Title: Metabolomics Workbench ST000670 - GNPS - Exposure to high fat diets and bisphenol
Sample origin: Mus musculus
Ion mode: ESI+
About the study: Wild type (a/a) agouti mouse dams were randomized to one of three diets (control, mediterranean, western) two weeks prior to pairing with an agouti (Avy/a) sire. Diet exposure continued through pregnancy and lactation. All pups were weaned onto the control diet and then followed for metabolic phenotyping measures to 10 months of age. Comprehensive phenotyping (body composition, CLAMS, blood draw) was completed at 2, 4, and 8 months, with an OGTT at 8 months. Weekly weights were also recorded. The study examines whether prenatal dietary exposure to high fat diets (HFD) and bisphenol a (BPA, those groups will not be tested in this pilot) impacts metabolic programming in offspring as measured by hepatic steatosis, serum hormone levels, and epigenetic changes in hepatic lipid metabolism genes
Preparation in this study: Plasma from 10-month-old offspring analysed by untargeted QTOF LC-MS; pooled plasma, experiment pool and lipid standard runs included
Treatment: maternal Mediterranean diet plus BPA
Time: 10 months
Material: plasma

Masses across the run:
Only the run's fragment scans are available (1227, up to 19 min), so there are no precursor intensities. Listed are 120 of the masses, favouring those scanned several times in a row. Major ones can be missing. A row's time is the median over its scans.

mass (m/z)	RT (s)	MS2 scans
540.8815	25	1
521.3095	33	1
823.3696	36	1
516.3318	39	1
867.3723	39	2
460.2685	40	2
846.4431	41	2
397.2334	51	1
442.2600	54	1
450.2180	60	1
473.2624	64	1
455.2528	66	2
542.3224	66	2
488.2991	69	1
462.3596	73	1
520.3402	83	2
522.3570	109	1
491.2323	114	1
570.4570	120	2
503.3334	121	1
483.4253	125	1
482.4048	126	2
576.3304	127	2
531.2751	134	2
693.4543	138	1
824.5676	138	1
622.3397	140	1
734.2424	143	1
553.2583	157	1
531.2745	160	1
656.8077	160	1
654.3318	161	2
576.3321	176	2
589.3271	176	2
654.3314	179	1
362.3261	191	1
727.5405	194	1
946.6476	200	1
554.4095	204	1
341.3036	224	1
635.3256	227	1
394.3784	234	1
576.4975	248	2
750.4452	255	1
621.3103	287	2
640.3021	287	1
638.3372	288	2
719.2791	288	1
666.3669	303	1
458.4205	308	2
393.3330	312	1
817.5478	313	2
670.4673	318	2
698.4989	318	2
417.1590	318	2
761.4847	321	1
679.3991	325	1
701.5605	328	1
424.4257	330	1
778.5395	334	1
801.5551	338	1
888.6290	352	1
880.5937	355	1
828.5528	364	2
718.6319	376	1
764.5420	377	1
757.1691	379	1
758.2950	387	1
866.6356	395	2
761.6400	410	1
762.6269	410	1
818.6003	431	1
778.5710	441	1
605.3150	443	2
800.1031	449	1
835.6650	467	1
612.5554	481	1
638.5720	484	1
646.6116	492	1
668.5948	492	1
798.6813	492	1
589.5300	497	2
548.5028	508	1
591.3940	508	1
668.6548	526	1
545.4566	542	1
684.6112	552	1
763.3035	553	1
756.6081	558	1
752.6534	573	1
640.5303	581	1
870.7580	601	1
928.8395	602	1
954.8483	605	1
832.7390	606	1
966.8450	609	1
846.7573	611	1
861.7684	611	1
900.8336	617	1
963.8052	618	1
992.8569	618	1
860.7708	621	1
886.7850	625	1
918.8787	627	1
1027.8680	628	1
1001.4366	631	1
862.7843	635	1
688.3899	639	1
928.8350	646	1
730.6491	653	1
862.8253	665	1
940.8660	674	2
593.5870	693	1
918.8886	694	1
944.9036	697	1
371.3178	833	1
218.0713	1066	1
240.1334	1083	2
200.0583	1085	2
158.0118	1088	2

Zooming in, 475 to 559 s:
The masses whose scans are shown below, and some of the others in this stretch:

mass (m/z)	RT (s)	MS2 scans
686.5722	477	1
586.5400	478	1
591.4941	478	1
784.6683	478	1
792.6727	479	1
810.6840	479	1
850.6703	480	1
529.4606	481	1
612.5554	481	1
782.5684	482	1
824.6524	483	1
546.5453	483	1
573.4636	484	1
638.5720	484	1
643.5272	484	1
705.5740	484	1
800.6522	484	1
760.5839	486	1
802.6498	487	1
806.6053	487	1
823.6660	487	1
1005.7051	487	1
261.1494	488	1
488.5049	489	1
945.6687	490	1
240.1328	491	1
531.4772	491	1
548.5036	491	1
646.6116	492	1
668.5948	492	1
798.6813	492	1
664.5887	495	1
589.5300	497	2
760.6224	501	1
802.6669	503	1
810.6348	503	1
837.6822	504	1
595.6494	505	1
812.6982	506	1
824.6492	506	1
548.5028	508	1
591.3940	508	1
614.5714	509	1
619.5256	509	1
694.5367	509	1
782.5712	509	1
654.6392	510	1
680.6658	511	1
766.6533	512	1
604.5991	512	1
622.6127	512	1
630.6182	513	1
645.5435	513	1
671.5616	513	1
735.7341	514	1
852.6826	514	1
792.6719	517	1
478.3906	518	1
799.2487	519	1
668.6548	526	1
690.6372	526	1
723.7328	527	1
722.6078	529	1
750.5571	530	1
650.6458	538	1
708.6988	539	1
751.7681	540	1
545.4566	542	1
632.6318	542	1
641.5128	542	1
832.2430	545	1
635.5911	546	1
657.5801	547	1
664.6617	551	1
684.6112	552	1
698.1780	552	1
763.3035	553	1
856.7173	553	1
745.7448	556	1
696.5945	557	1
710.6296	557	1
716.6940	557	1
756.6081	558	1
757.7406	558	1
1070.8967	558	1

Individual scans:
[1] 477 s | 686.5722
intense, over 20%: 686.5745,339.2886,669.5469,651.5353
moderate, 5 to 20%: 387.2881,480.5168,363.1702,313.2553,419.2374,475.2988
Level 3: DG 18:1_22:5 | C43H72O5 | [M+NH4]+.
Peaks:
  339.2886 = C21H39O3+
  387.2881 = C25H39O3+
  480.5168 = C32H66NO+
  651.5353 = C43H71O4+
  669.5469 = C43H73O5+
  686.5745 = C43H76NO5+ precursor

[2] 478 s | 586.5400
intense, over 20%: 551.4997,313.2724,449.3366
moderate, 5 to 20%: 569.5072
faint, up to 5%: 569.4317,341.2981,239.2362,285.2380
[M+NH4]+ of DG 16:0_16:0, C35H68O5 (rule-based lipid annotation).
Peaks:
  313.2724 = C19H37O3+
  551.4997 = C35H67O4+

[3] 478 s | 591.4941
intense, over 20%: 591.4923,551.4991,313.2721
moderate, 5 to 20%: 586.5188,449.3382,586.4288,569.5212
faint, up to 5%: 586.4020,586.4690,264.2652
Elutes with scan 2, and together they fit one molecule, C35H68O5, as [M+NH4]+ there and [M+Na]+ here. The ion is then C35H68NaO5+.
Peaks:
  313.2721 = C19H37O3+
  591.4923 = C35H68NaO5+ precursor

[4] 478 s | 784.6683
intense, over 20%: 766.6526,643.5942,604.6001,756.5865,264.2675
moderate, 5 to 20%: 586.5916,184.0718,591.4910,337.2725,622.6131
Likely formula C46H89NO8 ([M+H]+, ion C46H90NO8+). (p = 0.95). Likely class: Sphingolipids.
Peaks:
  264.2675 = C18H34N+
  337.2725 = C21H37O3+
  586.5916 = C40H76NO+
  604.6001 = C40H78NO2+
  622.6131 = C40H80NO3+
  766.6526 = C46H88NO7+

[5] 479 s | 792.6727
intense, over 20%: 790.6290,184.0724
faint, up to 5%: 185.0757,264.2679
Best ion formula, uncertain: C48H90NO7+.

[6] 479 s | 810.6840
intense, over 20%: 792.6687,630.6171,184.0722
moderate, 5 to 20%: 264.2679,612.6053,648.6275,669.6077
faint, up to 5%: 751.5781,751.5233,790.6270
A weak lead: HexCer 42:2;O2, C48H91NO8, [M+H]+. (p = 0.55).
Peaks:
  264.2679 = C18H34N+
  612.6053 = C42H78NO+
  630.6171 = C42H80NO2+
  648.6275 = C42H82NO3+
  792.6687 = C48H90NO7+

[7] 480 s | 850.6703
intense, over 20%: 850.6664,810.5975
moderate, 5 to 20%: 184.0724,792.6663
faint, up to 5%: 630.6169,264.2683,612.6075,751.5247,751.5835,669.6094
[M+H]+ of PC O-42:5, C50H92NO7P (rule-based lipid annotation).
Peaks:
  184.0724 = C5H15NO4P+
  264.2683 = C18H34N+
  612.6075 = C42H78NO+
  630.6169 = C42H80NO2+
  850.6664 = C50H93NO7P+ precursor

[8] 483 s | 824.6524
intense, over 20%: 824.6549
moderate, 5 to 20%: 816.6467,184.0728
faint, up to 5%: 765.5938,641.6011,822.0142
ether phosphatidylcholine; PC O-40:4; C48H90NO7P; [M+H]+.
Peaks:
  184.0728 = C5H15NO4P+
  824.6549 = C48H91NO7P+ precursor

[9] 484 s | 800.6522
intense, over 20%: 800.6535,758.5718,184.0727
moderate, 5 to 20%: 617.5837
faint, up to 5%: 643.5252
Level 3: PC O-38:2 | C46H90NO7P | [M+H]+. Only the total of carbons and double bonds is known.
Peaks:
  184.0727 = C5H15NO4P+
  617.5837 = C41H77O3+
  800.6535 = C46H91NO7P+ precursor

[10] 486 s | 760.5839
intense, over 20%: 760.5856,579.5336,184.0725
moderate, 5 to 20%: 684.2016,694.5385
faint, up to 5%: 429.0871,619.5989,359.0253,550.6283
Likely formula C42H82NO8P ([M+H]+, ion C42H83NO8P+). (p = 0.81). Likely class: Glycerophospholipids. A better scan would help confirm this.
Peaks:
  184.0725 = C5H15NO4P+
  579.5336 = C37H71O4+
  694.5385 = C37H77NO8P+
  760.5856 = C42H83NO8P+ precursor

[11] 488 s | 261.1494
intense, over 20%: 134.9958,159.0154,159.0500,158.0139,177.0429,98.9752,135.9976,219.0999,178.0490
Ion formula C16H21O3+; adduct and structure open. This ion alone may not settle the call.

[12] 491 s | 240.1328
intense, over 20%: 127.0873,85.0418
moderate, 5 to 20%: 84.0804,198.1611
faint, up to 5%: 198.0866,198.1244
Low-mass fragments fit 127.0873 C6H11N2O+, 84.0804 C5H10N+. No formula scored well. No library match.

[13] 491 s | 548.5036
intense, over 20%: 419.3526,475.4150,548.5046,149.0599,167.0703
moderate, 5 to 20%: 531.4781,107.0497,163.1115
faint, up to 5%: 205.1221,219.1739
Ion formula C35H66NO3+; adduct and structure open. (p = 1.00). Likely class: Fatty Acyls.
Peaks:
  107.0497 = C7H7O+
  149.0599 = C9H9O2+
  163.1115 = C11H15O+
  167.0703 = C9H11O3+
  205.1221 = C13H17O2+
  219.1739 = C15H23O+
  419.3526 = C27H47O3+
  475.4150 = C31H55O3+
  531.4781 = C35H63O3+
  548.5046 = C35H66NO3+ precursor

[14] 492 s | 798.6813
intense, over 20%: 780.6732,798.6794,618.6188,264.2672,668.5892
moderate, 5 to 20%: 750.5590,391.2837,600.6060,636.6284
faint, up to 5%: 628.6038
Likely formula C47H91NO8 ([M+H]+, ion C47H92NO8+). (p = 0.97).
Peaks:
  264.2672 = C18H34N+
  391.2837 = C24H39O4+
  600.6060 = C41H78NO+
  618.6188 = C41H80NO2+
  636.6284 = C41H82NO3+
  780.6732 = C47H90NO7+
  798.6794 = C47H92NO8+ precursor

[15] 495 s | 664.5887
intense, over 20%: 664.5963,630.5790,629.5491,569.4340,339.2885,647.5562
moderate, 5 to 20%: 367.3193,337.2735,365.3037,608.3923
Level 4: C41H78NO5+.
Peaks:
  337.2735 = C21H37O3+
  339.2885 = C21H39O3+
  365.3037 = C23H41O3+
  367.3193 = C23H43O3+
  629.5491 = C41H73O4+
  647.5562 = C41H75O5+

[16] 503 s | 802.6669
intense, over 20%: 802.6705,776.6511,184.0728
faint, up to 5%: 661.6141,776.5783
Level 3: PC O-38:1 | C46H92NO7P | [M+H]+.
Peaks:
  184.0728 = C5H15NO4P+
  776.6511 = C44H91NO7P+
  802.6705 = C46H93NO7P+ precursor

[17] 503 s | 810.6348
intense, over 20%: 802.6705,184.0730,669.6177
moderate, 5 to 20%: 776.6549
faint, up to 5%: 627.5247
Best ion formula, uncertain: C47H89NO7P+.

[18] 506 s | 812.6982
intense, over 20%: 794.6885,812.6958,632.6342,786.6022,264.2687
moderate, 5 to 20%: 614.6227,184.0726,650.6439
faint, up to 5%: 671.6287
Ion formula C48H94NO8+; adduct and structure open. (p = 1.00).
Peaks:
  264.2687 = C18H34N+
  614.6227 = C42H80NO+
  632.6342 = C42H82NO2+
  650.6439 = C42H84NO3+
  671.6287 = C45H83O3+
  794.6885 = C48H92NO7+
  812.6958 = C48H94NO8+ precursor

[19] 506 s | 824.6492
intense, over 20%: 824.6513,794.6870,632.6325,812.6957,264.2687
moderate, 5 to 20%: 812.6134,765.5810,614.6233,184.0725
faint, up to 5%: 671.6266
Comes out with scan 16, and the two masses fit one molecule, C46H92NO7P, as [M+H]+ there and [M+Na]+ here. The ion is then C46H92NNaO7P+.

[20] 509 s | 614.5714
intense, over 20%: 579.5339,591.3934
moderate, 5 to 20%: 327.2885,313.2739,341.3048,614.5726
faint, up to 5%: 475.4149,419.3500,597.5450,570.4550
Best ion formula, uncertain: C37H76NO5+.
Peaks:
  313.2739 = C19H37O3+
  327.2885 = C20H39O3+
  341.3048 = C21H41O3+
  579.5339 = C37H71O4+
  614.5726 = C37H76NO5+ precursor

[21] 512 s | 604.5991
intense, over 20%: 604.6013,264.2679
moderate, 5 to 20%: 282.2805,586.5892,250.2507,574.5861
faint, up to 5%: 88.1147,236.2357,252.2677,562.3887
Likely formula C40H79NO3 ([M+H-H2O]+, ion C40H78NO2+). (p = 0.93). Likely class: Sphingolipids.
Peaks:
  236.2357 = C16H30N+
  252.2677 = C17H34N+
  264.2679 = C18H34N+
  282.2805 = C18H36NO+
  586.5892 = C40H76NO+
  604.6013 = C40H78NO2+ precursor

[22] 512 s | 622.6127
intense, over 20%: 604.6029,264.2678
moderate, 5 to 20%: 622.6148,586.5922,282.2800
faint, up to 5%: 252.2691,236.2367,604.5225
Elutes with scan 21, and the two masses fit one molecule, C40H79NO3, as [M+H-H2O]+ there and [M+H]+ here. The fragments point to ceramide: Cer 18:1;O2/22:0, C40H79NO3, [M+H]+.
Peaks:
  264.2678 = C18H34N+
  282.2800 = C18H36NO+
  586.5922 = C40H76NO+
  604.6029 = C40H78NO2+
  622.6148 = C40H80NO3+ precursor

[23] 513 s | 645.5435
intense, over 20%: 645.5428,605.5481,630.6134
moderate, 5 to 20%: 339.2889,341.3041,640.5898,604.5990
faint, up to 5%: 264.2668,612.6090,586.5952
Likely formula C39H74O5 ([M+Na]+, ion C39H74NaO5+). (p = 0.96).
Peaks:
  341.3041 = C21H41O3+
  645.5428 = C39H74NaO5+ precursor

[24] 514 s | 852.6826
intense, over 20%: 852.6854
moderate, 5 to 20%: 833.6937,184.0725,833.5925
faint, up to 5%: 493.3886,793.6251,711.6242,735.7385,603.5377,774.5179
[M+H]+ of PC O-42:4, C50H94NO7P (rule-based lipid annotation). Only the total of carbons and double bonds is known.
Peaks:
  184.0725 = C5H15NO4P+
  603.5377 = C39H71O4+
  852.6854 = C50H95NO7P+ precursor

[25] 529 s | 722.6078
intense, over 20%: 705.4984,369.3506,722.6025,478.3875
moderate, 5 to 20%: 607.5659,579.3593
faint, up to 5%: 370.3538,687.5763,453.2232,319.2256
Ion formula C47H80NO4+; adduct and structure open.

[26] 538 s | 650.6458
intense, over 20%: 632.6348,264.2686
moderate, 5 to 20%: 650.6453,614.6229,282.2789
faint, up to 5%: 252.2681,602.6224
ceramide; Cer 18:1;O2/24:0; C42H83NO3; [M+H]+.
Peaks:
  264.2686 = C18H34N+
  282.2789 = C18H36NO+
  614.6229 = C42H80NO+
  632.6348 = C42H82NO2+
  650.6453 = C42H84NO3+ precursor

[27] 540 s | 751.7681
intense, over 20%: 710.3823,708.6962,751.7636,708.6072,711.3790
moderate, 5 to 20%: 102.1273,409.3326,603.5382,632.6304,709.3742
Low-mass fragments fit 102.1273 C6H16N+. No formula scored well. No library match.

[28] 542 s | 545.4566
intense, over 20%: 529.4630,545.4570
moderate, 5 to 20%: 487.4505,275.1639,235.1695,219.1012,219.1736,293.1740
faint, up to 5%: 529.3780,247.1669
Best ion formula, uncertain: C35H61O4+.

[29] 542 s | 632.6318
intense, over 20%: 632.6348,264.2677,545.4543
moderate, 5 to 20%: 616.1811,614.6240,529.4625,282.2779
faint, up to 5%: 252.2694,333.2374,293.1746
Comes out with scan 26, and the two masses fit one molecule, C42H83NO3, as [M+H]+ there and [M+H-H2O]+ here. The ion is then C42H82NO2+.
Peaks:
  252.2694 = C17H34N+
  264.2677 = C18H34N+
  282.2779 = C18H36NO+
  614.6240 = C42H80NO+
  632.6348 = C42H82NO2+ precursor

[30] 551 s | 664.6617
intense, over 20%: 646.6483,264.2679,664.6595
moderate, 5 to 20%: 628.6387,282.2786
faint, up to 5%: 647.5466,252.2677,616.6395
Cer 18:1;O2/25:0, C43H85NO3, [M+H]+; ceramide by its class-specific fragments.
Peaks:
  264.2679 = C18H34N+
  282.2786 = C18H36NO+
  628.6387 = C43H82NO+
  646.6483 = C43H84NO2+
  664.6595 = C43H86NO3+ precursor

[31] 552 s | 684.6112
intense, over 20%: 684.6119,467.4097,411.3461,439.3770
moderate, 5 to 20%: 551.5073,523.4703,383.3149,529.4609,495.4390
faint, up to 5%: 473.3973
Ion formula C41H82NO6+; adduct and structure open. (p = 1.00).
Peaks:
  383.3149 = C23H43O4+
  411.3461 = C25H47O4+
  439.3770 = C27H51O4+
  467.4097 = C29H55O4+
  495.4390 = C31H59O4+
  523.4703 = C33H63O4+
  551.5073 = C38H65NO+•
  684.6119 = C41H82NO6+ precursor

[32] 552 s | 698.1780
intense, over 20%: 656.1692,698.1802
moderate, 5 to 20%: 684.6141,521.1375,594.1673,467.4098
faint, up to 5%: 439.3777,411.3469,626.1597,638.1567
Mass differences fit C2H2O to 656.1692. Tentative formulas, best first: C26H36NO21+ 0.19. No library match.

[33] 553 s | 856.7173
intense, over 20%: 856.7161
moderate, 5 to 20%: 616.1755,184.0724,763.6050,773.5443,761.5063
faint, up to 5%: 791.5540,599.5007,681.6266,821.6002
[M+H]+ of PC O-42:2, C50H98NO7P (rule-based lipid annotation).
Peaks:
  184.0724 = C5H15NO4P+
  856.7161 = C50H99NO7P+ precursor

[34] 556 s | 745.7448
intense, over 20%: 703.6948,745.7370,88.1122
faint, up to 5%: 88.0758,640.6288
Mass differences fit C3H6 to 703.6948. Low-mass fragments fit 88.1122 C5H14N+. No formula scored well. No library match.

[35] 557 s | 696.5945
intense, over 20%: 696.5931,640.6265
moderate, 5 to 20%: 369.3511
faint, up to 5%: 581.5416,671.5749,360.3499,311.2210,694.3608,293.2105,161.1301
Ion formula C45H78NO4+; adduct and structure open. A better scan would help confirm this.

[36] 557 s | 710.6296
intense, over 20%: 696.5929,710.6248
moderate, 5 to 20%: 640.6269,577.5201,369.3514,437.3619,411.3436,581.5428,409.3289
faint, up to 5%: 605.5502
Best ion formula, uncertain: C43H84NO6+. Much of the strong signal is not assigned to this ion.

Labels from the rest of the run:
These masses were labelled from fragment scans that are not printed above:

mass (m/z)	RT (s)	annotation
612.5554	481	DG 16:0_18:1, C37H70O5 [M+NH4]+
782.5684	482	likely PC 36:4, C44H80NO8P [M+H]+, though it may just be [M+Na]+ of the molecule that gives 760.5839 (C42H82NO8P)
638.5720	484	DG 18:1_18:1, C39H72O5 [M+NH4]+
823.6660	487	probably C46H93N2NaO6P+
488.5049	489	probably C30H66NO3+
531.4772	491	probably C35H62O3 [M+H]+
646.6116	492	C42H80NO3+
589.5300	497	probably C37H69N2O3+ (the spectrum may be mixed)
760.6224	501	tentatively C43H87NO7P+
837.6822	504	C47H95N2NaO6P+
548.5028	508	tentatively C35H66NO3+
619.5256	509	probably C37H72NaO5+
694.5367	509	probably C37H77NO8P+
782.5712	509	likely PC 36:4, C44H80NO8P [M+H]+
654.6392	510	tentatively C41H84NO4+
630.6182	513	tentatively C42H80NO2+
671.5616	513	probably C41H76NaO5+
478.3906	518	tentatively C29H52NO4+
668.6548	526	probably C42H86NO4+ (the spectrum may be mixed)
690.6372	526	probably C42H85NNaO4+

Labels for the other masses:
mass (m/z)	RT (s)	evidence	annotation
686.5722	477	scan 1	DG 18:1_22:5, C43H72O5 [M+NH4]+
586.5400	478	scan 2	DG 16:0_16:0, C35H68O5 [M+NH4]+
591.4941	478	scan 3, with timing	probably [M+Na]+ of the molecule that gives 586.5400 (DG 16:0_16:0)
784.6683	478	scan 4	probably C46H89NO8 [M+H]+
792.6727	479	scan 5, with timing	probably [M+H-H2O]+ of the molecule that gives 810.6840 (tentatively HexCer 42:2;O2)
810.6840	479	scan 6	tentatively HexCer 42:2;O2, C48H91NO8 [M+H]+
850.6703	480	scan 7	PC O-42:5, C50H92NO7P [M+H]+
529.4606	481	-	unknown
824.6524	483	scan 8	PC O-40:4, C48H90NO7P [M+H]+
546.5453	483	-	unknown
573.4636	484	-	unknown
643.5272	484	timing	probably [M+Na]+ of the molecule that gives 638.5720 (DG 18:1_18:1)
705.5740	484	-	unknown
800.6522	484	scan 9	PC O-38:2, C46H90NO7P [M+H]+
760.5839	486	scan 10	probably C42H82NO8P [M+H]+
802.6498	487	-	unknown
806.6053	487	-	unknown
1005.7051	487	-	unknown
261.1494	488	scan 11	probably C16H21O3+
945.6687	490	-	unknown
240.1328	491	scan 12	unknown
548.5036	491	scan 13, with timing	probably [M+NH4]+ of the molecule that gives 531.4772 (C35H62O3)
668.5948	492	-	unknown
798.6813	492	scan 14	probably C47H91NO8 [M+H]+
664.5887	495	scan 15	C41H78NO5+
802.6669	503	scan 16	PC O-38:1, C46H92NO7P [M+H]+
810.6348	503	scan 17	tentatively C47H89NO7P+
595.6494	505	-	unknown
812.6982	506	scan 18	C48H94NO8+
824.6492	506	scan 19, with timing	probably [M+Na]+ of the molecule that gives 802.6669 (PC O-38:1)
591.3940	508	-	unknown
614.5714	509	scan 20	tentatively C37H76NO5+
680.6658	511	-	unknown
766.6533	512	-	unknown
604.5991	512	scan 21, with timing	probably [M+H-H2O]+ of the molecule that gives 622.6127 (Cer 18:1;O2/22:0)
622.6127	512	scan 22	Cer 18:1;O2/22:0, C40H79NO3 [M+H]+
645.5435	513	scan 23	probably C39H74O5 [M+Na]+
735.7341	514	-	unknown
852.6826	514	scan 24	PC O-42:4, C50H94NO7P [M+H]+
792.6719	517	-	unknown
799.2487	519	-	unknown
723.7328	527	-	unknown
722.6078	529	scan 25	probably C47H80NO4+
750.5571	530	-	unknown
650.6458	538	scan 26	Cer 18:1;O2/24:0, C42H83NO3 [M+H]+
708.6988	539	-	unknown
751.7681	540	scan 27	unknown
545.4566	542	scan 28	tentatively C35H61O4+
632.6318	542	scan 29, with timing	probably [M+H-H2O]+ of the molecule that gives 650.6458 (Cer 18:1;O2/24:0)
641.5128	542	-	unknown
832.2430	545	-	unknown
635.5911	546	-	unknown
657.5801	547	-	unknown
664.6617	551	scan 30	Cer 18:1;O2/25:0, C43H85NO3 [M+H]+
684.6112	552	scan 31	C41H82NO6+
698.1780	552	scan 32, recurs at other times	unknown (perhaps background, or a peak's tail)
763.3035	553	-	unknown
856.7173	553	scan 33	PC O-42:2, C50H98NO7P [M+H]+
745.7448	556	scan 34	unknown
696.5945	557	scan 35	probably C45H78NO4+
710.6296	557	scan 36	tentatively C43H84NO6+ (the spectrum may be mixed)
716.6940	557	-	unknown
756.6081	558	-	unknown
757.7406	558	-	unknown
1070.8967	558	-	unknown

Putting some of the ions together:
- At 478 s, 2 masses probably come from one molecule, DG 16:0_16:0 (C35H68O5): 586.5400 [M+NH4]+ and 591.4941 [M+Na]+.
- At 479 s, 2 masses probably come from one molecule, tentatively HexCer 42:2;O2 (C48H91NO8): 810.6840 [M+H]+ and 792.6727 [M+H-H2O]+.
- At 484 s, 2 masses probably come from one molecule, DG 18:1_18:1 (C39H72O5): 638.5720 [M+NH4]+ and 643.5272 [M+Na]+.
- At 491 s, 2 masses probably come from one molecule, C35H62O3: 531.4772 [M+H]+ and 548.5036 [M+NH4]+.
- At 503 s, 2 masses probably come from one molecule, PC O-38:1 (C46H92NO7P): 802.6669 [M+H]+ and 824.6492 [M+Na]+.
- At 512 s, 2 masses probably come from one molecule, Cer 18:1;O2/22:0 (C40H79NO3): 622.6127 [M+H]+ and 604.5991 [M+H-H2O]+.
- At 538 s, 2 masses probably come from one molecule, Cer 18:1;O2/24:0 (C42H83NO3): 650.6458 [M+H]+ and 632.6318 [M+H-H2O]+.